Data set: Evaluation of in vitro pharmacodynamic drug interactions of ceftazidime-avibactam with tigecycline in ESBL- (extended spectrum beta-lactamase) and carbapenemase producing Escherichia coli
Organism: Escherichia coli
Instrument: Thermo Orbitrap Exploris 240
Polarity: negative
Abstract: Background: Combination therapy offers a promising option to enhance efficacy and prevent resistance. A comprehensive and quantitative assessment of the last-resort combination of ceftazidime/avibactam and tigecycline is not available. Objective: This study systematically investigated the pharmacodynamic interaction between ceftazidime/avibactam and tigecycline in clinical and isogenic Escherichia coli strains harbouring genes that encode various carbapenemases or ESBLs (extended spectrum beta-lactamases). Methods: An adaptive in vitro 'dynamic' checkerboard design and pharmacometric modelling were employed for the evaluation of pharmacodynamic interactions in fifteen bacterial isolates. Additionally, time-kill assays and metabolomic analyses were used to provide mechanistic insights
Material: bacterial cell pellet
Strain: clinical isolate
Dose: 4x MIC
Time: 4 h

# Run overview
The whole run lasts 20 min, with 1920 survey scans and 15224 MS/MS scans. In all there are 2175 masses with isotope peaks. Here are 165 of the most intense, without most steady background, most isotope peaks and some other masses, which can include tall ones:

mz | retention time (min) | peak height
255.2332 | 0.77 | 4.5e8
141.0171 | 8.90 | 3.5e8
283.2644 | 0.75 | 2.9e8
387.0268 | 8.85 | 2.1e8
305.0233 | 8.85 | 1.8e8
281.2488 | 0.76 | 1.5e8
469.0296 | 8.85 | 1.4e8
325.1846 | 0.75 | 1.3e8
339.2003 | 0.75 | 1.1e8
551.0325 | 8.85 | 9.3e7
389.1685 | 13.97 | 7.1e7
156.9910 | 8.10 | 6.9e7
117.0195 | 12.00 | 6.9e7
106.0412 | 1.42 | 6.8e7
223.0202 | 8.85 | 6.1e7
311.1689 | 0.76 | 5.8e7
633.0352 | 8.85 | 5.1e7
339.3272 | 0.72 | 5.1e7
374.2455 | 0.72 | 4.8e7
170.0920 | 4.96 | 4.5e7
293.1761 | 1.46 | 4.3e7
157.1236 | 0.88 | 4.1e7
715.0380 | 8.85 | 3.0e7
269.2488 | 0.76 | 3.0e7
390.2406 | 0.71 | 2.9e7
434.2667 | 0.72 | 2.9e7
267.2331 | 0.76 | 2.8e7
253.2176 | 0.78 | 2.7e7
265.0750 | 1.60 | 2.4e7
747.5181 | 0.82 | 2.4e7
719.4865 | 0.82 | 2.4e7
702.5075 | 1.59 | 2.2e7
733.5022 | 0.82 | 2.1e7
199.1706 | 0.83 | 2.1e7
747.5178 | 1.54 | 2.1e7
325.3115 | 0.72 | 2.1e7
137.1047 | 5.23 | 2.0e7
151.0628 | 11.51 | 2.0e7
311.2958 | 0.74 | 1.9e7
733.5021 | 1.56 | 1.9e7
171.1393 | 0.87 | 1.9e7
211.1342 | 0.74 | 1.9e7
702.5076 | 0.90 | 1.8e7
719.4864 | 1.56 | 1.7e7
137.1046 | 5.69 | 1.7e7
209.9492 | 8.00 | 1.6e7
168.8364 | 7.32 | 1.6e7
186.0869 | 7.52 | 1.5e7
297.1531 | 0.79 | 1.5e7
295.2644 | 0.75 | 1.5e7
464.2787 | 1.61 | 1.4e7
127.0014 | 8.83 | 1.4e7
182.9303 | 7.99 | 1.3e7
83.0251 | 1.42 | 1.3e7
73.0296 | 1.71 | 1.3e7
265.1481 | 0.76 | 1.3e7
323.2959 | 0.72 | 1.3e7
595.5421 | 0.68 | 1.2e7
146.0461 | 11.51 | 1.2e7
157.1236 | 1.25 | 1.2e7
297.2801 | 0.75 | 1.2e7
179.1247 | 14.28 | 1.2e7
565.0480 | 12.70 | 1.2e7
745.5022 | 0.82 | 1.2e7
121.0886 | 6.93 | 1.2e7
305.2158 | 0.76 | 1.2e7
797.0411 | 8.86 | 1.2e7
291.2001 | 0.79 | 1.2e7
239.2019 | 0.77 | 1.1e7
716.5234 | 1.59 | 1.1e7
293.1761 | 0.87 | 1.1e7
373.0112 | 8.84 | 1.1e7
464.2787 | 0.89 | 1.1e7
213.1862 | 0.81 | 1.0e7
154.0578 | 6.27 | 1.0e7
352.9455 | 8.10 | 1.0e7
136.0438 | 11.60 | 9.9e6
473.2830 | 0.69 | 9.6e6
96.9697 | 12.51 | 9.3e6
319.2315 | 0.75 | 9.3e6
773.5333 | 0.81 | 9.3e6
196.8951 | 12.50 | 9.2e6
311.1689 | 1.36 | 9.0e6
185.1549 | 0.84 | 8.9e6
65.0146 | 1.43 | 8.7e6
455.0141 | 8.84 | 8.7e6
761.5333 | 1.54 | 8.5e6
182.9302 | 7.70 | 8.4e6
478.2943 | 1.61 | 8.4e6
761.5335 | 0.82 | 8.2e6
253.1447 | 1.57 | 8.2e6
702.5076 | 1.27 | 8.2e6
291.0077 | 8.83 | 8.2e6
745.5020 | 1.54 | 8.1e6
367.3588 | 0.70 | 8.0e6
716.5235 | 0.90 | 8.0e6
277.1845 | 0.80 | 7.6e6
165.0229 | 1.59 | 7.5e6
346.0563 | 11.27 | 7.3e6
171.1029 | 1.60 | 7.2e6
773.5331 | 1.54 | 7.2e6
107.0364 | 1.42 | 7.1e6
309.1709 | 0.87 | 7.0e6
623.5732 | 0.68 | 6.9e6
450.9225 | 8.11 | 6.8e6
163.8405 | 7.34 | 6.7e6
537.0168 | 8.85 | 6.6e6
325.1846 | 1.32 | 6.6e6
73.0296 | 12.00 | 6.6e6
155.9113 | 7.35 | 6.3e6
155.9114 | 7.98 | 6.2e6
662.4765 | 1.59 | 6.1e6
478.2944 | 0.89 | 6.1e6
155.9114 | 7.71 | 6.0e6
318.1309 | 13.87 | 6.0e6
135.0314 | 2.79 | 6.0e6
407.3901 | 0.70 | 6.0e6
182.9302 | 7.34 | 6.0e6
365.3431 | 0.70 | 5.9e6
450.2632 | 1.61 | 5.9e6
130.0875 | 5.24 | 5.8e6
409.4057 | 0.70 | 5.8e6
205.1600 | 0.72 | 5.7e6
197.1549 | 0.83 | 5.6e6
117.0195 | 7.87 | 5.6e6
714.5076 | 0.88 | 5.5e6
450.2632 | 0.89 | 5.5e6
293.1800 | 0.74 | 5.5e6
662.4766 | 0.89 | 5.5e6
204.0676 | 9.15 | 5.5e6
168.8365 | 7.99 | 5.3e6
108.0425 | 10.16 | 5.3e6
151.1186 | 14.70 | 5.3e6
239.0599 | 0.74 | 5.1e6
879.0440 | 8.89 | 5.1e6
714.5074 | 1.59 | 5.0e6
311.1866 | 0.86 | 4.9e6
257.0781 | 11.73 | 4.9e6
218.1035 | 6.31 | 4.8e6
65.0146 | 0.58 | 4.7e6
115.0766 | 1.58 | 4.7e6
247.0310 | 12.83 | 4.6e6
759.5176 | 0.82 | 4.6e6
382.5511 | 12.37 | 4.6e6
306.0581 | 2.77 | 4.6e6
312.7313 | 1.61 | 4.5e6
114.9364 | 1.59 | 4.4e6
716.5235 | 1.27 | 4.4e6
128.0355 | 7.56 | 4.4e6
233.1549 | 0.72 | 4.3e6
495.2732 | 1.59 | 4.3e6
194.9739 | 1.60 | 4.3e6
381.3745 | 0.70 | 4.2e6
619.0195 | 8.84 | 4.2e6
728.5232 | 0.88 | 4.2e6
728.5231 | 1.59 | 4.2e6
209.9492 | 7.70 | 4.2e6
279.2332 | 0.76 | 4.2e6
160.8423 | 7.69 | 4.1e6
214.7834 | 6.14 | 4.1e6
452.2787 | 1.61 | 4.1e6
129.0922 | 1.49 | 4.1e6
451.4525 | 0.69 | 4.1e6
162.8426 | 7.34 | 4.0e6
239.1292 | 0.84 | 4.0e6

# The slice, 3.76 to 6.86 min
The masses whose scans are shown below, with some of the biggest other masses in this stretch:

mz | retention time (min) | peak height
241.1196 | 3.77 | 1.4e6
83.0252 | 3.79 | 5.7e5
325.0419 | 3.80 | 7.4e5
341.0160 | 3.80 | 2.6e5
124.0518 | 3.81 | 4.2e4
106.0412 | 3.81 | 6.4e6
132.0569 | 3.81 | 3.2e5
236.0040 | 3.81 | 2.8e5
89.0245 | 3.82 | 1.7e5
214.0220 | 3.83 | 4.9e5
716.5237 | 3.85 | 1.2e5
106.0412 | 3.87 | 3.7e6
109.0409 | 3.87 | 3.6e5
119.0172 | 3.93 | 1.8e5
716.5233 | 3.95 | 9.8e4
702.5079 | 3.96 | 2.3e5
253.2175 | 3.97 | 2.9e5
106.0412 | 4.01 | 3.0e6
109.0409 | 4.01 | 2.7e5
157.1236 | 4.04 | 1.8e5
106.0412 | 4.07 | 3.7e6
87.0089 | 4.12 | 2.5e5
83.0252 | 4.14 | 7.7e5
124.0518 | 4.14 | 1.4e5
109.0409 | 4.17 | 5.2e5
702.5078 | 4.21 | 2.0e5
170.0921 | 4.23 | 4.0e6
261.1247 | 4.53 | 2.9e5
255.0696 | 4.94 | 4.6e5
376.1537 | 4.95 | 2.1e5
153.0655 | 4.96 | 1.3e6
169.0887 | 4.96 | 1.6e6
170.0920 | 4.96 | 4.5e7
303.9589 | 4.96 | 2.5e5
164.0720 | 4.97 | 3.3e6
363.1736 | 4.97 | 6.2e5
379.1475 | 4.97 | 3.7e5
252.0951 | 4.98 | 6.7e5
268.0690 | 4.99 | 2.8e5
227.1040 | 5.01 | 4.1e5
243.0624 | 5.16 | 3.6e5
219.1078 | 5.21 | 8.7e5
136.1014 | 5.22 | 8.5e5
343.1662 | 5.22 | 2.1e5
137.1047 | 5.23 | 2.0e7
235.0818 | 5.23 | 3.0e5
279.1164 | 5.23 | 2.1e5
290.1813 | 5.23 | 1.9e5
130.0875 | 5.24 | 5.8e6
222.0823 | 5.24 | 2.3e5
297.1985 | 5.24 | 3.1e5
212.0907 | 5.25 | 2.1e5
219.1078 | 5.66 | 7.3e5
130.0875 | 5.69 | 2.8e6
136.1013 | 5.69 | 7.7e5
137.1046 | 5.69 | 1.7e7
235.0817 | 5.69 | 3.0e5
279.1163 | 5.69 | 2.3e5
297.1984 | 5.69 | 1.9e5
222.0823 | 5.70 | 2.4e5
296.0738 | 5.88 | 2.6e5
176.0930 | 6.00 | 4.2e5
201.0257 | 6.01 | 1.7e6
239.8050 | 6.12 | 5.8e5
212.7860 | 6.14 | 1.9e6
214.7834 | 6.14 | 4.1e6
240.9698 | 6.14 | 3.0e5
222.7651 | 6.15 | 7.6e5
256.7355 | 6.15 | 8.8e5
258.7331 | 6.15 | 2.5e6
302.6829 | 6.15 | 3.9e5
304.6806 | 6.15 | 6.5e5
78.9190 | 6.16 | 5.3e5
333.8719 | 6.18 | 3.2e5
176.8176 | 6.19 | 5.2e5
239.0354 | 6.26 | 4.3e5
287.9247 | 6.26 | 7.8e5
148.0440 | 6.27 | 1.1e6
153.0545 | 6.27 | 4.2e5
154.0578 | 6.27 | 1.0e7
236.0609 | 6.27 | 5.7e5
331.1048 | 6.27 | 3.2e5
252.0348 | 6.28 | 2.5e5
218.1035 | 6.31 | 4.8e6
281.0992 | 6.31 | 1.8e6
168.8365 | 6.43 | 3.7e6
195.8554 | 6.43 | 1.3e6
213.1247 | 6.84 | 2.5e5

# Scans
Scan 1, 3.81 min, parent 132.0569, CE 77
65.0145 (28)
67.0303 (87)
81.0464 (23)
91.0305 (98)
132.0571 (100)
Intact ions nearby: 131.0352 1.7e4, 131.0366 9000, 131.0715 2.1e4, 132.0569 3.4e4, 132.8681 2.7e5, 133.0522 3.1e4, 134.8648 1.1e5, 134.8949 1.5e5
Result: C7H6N3-; most likely C7H7N3 as [M-H]-. No structure assigned. Estimated probability 0.98.

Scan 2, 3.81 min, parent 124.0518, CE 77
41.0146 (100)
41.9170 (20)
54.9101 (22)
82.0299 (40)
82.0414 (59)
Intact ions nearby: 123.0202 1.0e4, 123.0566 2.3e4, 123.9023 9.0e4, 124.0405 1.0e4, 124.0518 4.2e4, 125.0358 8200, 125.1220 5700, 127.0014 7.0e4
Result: Composition C5H6N3O-; not identified further. Estimated probability 1.00.

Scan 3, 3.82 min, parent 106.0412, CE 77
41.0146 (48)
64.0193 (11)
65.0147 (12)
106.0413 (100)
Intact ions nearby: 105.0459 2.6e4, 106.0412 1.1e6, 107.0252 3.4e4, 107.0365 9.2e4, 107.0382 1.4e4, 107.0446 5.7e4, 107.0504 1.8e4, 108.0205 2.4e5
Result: Composition C5H4N3-; not identified further. Estimated probability 1.00.

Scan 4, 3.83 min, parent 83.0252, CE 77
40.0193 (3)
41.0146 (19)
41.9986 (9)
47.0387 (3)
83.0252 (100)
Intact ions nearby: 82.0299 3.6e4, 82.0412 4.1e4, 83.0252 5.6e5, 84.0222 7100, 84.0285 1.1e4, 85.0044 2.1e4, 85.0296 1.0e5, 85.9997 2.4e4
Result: C3H3N2O-; most likely C3H4N2O as [M-H]-. No structure assigned. Estimated probability 0.95.
Structure candidates for C3H4N2O [M-H]-, most likely first: N-cyanoacetamide, CC(=O)NC#N 0.24; other 0.76

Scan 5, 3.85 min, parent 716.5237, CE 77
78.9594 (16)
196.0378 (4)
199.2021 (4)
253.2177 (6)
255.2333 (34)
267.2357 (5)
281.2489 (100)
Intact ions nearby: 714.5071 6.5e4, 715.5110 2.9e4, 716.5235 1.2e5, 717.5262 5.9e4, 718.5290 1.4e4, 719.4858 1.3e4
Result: Fragments are those of a phosphatidylethanolamine. Mass fits PE 16:0_18:1, C39H76NO8P, as [M-H]-.

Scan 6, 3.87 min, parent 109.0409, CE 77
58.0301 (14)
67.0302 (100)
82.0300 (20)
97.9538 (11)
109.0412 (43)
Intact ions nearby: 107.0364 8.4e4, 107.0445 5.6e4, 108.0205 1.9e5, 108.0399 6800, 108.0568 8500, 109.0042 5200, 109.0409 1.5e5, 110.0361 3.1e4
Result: C5H5N2O-; most likely C5H6N2O as [M-H]-. No structure assigned. Estimated probability 0.98.
Structure candidates for C5H6N2O [M-H]-, most likely first: N-[(Z)-2-cyanoethenyl]acetamide, CC(=O)NC=CC#N 0.36; N-(1-cyanoethenyl)acetamide, C=C(C#N)NC(C)=O 0.12; 1-Acetylimidazole, CC(=O)n1ccnc1 0.04; other 0.48

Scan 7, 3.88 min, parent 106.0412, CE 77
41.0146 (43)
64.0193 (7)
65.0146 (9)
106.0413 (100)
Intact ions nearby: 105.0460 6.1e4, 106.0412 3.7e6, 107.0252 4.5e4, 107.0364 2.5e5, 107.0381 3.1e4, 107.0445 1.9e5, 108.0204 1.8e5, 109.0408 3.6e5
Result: C5H4N3-; most likely C5H5N3 as [M-H]-. No structure assigned. Estimated probability 0.90.
Structure candidates for C5H5N3 [M-H]-, most likely first: 5-ethynyl-1H-imidazol-2-amine, C#Cc1cnc(N)[nH]1 0.11; CC(CC#N)=NC#N (in silico) 0.04; other 0.85

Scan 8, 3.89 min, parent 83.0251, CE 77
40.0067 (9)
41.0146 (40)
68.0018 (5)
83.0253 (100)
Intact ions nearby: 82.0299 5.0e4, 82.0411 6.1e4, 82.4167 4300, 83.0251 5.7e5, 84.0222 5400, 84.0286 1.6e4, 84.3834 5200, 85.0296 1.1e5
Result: C3H3N2O-; most likely C3H4N2O as [M-H]-. No structure assigned. Estimated probability 0.99.
Structure candidates for C3H4N2O [M-H]-, most likely first: N-cyanoacetamide, CC(=O)NC#N 0.43; other 0.57

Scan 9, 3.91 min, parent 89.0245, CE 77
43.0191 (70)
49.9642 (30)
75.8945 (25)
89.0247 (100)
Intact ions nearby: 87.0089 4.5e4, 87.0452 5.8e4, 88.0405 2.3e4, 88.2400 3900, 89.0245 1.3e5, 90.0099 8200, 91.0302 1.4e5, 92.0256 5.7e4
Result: Composition C3H5O3-; not identified further. Estimated probability 1.00.

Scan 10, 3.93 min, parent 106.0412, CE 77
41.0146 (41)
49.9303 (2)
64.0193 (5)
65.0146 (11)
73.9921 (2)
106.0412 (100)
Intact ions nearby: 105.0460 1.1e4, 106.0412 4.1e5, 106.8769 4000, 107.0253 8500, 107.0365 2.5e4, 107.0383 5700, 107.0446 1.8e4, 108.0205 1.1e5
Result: C5H4N3-; most likely C5H5N3 as [M-H]-. No structure assigned. Estimated probability 0.90.
Structure candidates for C5H5N3 [M-H]-, most likely first: 5-ethynyl-1H-imidazol-2-amine, C#Cc1cnc(N)[nH]1 0.11; CC(CC#N)=NC#N (in silico) 0.04; other 0.85

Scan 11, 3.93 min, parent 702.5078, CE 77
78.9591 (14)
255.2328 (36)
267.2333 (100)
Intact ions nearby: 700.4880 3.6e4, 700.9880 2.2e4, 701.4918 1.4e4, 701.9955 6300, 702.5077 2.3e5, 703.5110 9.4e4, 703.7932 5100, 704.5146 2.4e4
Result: Lipid: PE 16:0_17:1 (C38H74NO8P, [M-H]-). Chain lengths come from the fragments; sn-positions and double-bond positions are open.

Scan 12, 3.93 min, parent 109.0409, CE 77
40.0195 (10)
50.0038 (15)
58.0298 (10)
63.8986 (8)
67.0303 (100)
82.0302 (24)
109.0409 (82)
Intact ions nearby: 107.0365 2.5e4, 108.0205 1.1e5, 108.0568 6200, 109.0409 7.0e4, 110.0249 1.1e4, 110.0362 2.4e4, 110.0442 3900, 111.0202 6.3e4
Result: C5H5N2O-; most likely C5H6N2O as [M-H]-. No structure assigned. Estimated probability 0.99.
Structure candidates for C5H6N2O [M-H]-, most likely first: N-[(Z)-2-cyanoethenyl]acetamide, CC(=O)NC=CC#N 0.36; N-(1-cyanoethenyl)acetamide, C=C(C#N)NC(C)=O 0.12; 1-Acetylimidazole, CC(=O)n1ccnc1 0.04; other 0.48

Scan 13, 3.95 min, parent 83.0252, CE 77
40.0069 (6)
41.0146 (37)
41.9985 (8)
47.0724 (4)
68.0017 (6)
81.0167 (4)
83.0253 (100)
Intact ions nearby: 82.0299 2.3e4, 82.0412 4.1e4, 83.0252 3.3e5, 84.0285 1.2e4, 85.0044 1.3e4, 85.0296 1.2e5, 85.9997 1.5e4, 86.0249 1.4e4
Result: C3H3N2O-; most likely C3H4N2O as [M-H]-. No structure assigned. Estimated probability 0.96.
Structure candidates for C3H4N2O [M-H]-, most likely first: N-cyanoacetamide, CC(=O)NC#N 0.43; other 0.57

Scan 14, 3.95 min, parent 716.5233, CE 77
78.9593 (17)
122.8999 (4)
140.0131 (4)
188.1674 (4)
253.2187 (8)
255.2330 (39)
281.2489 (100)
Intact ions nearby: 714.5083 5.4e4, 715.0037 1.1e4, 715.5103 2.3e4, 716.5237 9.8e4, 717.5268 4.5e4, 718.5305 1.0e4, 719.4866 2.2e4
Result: Lipid: PE 16:0_18:1 (C39H76NO8P, [M-H]-).

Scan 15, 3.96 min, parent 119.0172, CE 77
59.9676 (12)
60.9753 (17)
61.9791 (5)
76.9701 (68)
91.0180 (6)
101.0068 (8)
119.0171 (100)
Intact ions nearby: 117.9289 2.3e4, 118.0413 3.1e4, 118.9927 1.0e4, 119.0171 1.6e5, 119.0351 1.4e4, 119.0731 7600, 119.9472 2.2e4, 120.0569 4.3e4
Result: Tentative composition C4H7O2S-. Estimated probability 0.51. Class: Sulfonyls.

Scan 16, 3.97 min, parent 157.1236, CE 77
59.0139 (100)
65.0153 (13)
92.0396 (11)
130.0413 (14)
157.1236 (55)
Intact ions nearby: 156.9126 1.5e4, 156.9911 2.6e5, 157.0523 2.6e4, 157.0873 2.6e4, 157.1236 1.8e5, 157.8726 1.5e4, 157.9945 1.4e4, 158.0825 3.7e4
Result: C9H17O2-; most likely C9H18O2 as [M-H]-. No structure assigned. Estimated probability 0.98.
Structure candidates for C9H18O2 [M-H]-, most likely first: 3,5,5-trimethyl-hexanoic acid, CC(CC(=O)O)CC(C)(C)C 0.10; other 0.90

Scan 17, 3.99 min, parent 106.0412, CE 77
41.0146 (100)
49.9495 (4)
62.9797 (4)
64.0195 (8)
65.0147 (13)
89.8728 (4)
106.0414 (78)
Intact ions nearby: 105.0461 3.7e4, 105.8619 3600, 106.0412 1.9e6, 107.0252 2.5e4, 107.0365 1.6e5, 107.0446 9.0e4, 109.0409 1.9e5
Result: Composition C5H4N3-; not identified further. Estimated probability 1.00.

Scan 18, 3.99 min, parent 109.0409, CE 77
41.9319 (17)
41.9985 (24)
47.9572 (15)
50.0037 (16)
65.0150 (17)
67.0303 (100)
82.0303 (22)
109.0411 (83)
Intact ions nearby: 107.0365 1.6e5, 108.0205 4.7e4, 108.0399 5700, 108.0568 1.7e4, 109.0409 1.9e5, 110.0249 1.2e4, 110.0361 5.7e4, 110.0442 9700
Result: C5H5N2O-; most likely C5H6N2O as [M-H]-. No structure assigned. Estimated probability 0.96.
Structure candidates for C5H6N2O [M-H]-, most likely first: N-[(Z)-2-cyanoethenyl]acetamide, CC(=O)NC=CC#N 0.30; N-(1-cyanoethenyl)acetamide, C=C(C#N)NC(C)=O 0.08; other 0.62

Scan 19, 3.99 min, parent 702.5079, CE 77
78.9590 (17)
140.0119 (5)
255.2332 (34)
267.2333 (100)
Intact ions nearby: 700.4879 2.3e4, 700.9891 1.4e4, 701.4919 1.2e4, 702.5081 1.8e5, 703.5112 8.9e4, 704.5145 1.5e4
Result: Fragments are those of a phosphatidylethanolamine. Mass fits PE 16:0_17:1, C38H74NO8P, as [M-H]-.

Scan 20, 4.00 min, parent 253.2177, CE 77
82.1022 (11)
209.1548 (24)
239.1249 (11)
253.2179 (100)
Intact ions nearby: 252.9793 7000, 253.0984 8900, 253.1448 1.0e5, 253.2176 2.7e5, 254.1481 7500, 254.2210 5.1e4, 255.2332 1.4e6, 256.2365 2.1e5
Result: Composition C16H29O2-; not identified further. Possibly formed in the source. Estimated probability 0.97.

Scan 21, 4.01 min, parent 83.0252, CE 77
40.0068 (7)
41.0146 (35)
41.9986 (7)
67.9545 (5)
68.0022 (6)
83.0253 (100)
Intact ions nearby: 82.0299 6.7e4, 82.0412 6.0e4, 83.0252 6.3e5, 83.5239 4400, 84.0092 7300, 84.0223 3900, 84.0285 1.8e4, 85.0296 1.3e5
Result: C3H3N2O-; most likely C3H4N2O as [M-H]-. No structure assigned. Estimated probability 0.97.
Structure candidates for C3H4N2O [M-H]-, most likely first: N-cyanoacetamide, CC(=O)NC#N 0.43; other 0.57

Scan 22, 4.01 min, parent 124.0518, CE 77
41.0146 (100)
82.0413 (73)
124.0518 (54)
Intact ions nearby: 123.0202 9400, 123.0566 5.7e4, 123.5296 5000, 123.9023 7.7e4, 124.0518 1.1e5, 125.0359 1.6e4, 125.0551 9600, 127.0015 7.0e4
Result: Composition C5H6N3O-; not identified further. Estimated probability 0.97.

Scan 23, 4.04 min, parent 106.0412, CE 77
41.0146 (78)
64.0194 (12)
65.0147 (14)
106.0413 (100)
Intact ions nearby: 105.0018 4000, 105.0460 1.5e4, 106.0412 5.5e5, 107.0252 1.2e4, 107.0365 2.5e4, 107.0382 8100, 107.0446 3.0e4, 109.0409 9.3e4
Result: C5H4N3-; most likely C5H5N3 as [M-H]-. No structure assigned. Estimated probability 0.90.
Structure candidates for C5H5N3 [M-H]-, most likely first: 5-ethynyl-1H-imidazol-2-amine, C#Cc1cnc(N)[nH]1 0.11; CC(CC#N)=NC#N (in silico) 0.04; other 0.85

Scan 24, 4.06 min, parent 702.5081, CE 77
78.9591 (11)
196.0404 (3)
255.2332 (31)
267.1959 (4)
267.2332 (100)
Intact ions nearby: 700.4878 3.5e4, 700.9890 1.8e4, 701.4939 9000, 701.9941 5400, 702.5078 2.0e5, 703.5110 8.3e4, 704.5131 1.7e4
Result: [M-H]- of PE 16:0_17:1, C38H74NO8P (rule-based lipid annotation). Double-bond positions are not determined.

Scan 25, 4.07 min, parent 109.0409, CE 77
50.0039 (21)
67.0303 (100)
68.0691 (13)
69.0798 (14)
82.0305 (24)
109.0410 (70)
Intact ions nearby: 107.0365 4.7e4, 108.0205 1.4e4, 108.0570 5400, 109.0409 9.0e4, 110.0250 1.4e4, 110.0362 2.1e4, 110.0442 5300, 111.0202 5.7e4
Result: C5H5N2O-; most likely C5H6N2O as [M-H]-. No structure assigned. Estimated probability 0.97.
Structure candidates for C5H6N2O [M-H]-, most likely first: N-[(Z)-2-cyanoethenyl]acetamide, CC(=O)NC=CC#N 0.36; N-(1-cyanoethenyl)acetamide, C=C(C#N)NC(C)=O 0.12; 1-Acetylimidazole, CC(=O)n1ccnc1 0.04; other 0.48

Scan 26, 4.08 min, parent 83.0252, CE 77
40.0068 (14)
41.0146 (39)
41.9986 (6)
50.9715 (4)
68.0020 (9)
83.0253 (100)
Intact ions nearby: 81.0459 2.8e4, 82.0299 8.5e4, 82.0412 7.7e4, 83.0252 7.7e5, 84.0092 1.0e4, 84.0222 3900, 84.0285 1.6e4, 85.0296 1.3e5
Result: C3H3N2O-; most likely C3H4N2O as [M-H]-. No structure assigned. Estimated probability 0.98.
Structure candidates for C3H4N2O [M-H]-, most likely first: N-cyanoacetamide, CC(=O)NC#N 0.43; other 0.57

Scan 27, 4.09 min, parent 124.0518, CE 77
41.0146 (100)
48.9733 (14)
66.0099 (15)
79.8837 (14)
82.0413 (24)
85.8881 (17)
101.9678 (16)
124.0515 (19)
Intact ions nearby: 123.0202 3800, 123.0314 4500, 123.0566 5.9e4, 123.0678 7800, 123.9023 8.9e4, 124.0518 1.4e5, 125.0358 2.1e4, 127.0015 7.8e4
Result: Composition C5H6N3O-; not identified further. Estimated probability 0.95.

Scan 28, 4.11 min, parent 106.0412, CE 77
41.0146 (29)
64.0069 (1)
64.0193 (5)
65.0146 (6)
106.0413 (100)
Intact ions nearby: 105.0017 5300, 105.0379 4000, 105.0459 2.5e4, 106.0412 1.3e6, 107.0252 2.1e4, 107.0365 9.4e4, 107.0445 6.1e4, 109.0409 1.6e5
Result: Composition C5H4N3-; not identified further. Estimated probability 1.00.

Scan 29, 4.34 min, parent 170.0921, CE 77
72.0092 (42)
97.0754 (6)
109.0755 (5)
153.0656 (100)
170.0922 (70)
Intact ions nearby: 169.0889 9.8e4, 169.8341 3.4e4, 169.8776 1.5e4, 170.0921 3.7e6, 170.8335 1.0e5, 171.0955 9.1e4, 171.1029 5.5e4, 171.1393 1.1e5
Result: Mass differences fit NH3 to 153.0656.

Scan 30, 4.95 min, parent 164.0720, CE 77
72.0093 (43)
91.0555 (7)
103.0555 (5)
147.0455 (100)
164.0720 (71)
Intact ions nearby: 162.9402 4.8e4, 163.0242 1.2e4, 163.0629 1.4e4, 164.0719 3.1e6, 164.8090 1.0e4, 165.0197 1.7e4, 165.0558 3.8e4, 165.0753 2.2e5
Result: C9H11NO2, seen as [M-H]-; assigned to Phenylalanine, NC(Cc1ccccc1)C(=O)O. Estimated probability 0.97. Class: Carboxylic acids and derivatives.
Structure candidates for C9H11NO2 [M-H]-, most likely first: Phenylalanine, NC(Cc1ccccc1)C(=O)O 0.97; other 0.03

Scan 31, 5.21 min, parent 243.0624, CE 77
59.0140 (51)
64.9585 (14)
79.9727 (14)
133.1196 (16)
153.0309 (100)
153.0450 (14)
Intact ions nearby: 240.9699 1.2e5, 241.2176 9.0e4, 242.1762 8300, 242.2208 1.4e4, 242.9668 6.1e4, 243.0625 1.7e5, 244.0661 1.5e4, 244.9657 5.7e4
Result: C9H11N2O6-; most likely C9H12N2O6 as [M-H]-. No structure assigned. Estimated probability 0.93.
Structure candidates for C9H12N2O6 [M-H]-, most likely first: Pseudouridine, O=c1[nH]cc(C2OC(CO)C(O)C2O)c(=O)[nH]1 0.15; 5-(3,4,5-trihydroxyoxan-2-yl)-1H-pyrimidine-2,4-dione, O=c1[nH]cc(C2OCC(O)C(O)C2O)c(=O)[nH]1 0.14; O=C1C=NN(C2OC(CO)C(O)C2O)C(=O)C1 0.03; other 0.68

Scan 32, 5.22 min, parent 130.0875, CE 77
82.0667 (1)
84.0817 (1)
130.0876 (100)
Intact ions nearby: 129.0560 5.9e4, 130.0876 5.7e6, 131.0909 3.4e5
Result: Composition C6H12NO2-; not identified further. Estimated probability 1.00. Class: Carboxylic acids and derivatives.

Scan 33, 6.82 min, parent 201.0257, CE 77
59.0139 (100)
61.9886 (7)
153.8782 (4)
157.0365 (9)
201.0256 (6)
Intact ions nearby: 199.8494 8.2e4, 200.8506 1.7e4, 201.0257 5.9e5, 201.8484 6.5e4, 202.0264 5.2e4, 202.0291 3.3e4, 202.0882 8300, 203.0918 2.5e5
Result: Tentative formulas, best first: C5H13O4S2- 0.08.

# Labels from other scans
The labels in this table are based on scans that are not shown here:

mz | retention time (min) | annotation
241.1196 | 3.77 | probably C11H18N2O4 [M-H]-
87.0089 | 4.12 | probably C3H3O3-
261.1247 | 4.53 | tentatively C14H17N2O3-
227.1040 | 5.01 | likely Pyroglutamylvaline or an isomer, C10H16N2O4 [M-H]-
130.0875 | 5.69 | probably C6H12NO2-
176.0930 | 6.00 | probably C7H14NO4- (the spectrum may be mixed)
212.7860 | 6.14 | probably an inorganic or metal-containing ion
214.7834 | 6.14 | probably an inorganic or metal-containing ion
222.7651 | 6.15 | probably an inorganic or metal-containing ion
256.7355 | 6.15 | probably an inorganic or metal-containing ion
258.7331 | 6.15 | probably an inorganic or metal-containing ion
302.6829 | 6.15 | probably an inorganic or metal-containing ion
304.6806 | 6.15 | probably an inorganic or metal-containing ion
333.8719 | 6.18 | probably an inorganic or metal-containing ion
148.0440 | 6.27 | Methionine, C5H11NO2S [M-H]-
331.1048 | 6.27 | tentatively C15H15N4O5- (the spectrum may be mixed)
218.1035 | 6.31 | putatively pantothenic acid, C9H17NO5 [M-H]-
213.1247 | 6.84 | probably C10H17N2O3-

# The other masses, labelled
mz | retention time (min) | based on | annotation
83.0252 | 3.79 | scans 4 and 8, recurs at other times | probably C3H4N2O [M-H]- (perhaps background, or a peak's tail)
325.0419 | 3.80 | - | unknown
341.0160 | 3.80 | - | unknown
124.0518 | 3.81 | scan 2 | C5H6N3O-
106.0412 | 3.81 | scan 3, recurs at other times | C5H4N3- (perhaps background, or a peak's tail)
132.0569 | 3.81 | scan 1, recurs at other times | probably C7H7N3 [M-H]- (perhaps background, or a peak's tail)
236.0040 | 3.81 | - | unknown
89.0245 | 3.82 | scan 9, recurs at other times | C3H5O3- (perhaps background, or a peak's tail)
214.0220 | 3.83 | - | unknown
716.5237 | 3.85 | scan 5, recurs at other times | PE 16:0_18:1, C39H76NO8P [M-H]- (perhaps background, or a peak's tail)
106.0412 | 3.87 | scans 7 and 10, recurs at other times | probably C5H5N3 [M-H]- (perhaps background, or a peak's tail)
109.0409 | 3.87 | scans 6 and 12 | probably C5H6N2O [M-H]-
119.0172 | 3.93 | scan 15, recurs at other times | tentatively C4H7O2S- (perhaps background, or a peak's tail)
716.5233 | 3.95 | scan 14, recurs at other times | PE 16:0_18:1, C39H76NO8P [M-H]- (perhaps background, or a peak's tail)
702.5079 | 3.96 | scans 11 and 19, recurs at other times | PE 16:0_17:1, C38H74NO8P [M-H]- (perhaps background, or a peak's tail)
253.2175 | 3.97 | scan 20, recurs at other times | C16H29O2- (perhaps background, or a peak's tail)
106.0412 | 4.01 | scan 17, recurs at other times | C5H4N3- (perhaps background, or a peak's tail)
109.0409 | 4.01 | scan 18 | probably C5H6N2O [M-H]-
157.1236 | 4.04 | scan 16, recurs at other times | probably C9H18O2 [M-H]- (perhaps background, or a peak's tail)
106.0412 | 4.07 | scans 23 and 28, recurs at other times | probably C5H5N3 [M-H]- (perhaps background, or a peak's tail)
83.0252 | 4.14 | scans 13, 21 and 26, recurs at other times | probably C3H4N2O [M-H]- (perhaps background, or a peak's tail)
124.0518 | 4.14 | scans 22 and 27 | C5H6N3O-
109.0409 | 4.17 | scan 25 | probably C5H6N2O [M-H]-
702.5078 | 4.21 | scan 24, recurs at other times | PE 16:0_17:1, C38H74NO8P [M-H]- (perhaps background, or a peak's tail)
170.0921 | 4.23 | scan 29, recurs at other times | unknown (perhaps background, or a peak's tail)
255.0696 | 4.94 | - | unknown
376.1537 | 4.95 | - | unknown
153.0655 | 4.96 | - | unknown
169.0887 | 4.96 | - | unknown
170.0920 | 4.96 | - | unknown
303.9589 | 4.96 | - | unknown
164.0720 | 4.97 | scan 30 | Phenylalanine, C9H11NO2 [M-H]-
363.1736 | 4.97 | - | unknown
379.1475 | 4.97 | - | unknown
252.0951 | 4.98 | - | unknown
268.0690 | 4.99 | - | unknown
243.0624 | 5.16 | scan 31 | probably C9H12N2O6 [M-H]-
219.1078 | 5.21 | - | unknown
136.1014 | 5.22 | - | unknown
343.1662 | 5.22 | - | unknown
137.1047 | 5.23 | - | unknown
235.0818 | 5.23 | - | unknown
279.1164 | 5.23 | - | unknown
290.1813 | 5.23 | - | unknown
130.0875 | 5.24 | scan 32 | C6H12NO2-
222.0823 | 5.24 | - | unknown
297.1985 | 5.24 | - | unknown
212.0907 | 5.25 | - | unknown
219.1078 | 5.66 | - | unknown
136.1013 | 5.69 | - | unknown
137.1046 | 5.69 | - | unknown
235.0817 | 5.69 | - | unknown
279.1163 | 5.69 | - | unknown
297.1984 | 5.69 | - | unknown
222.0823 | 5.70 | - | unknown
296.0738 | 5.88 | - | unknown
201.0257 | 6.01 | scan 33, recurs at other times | unknown (perhaps background, or a peak's tail)
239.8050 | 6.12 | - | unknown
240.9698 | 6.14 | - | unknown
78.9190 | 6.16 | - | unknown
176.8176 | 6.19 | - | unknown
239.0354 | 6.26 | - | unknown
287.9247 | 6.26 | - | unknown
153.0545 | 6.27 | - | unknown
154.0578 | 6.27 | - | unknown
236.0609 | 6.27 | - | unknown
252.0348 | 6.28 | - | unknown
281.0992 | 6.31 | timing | probably [M+NO3]- of the molecule that gives 218.1035 (putatively pantothenic acid)
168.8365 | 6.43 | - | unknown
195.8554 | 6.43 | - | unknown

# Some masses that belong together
- At 6.31 min, 2 masses probably come from one molecule, putatively pantothenic acid (C9H17NO5): 218.1035 [M-H]- and 281.0992 [M+NO3]-.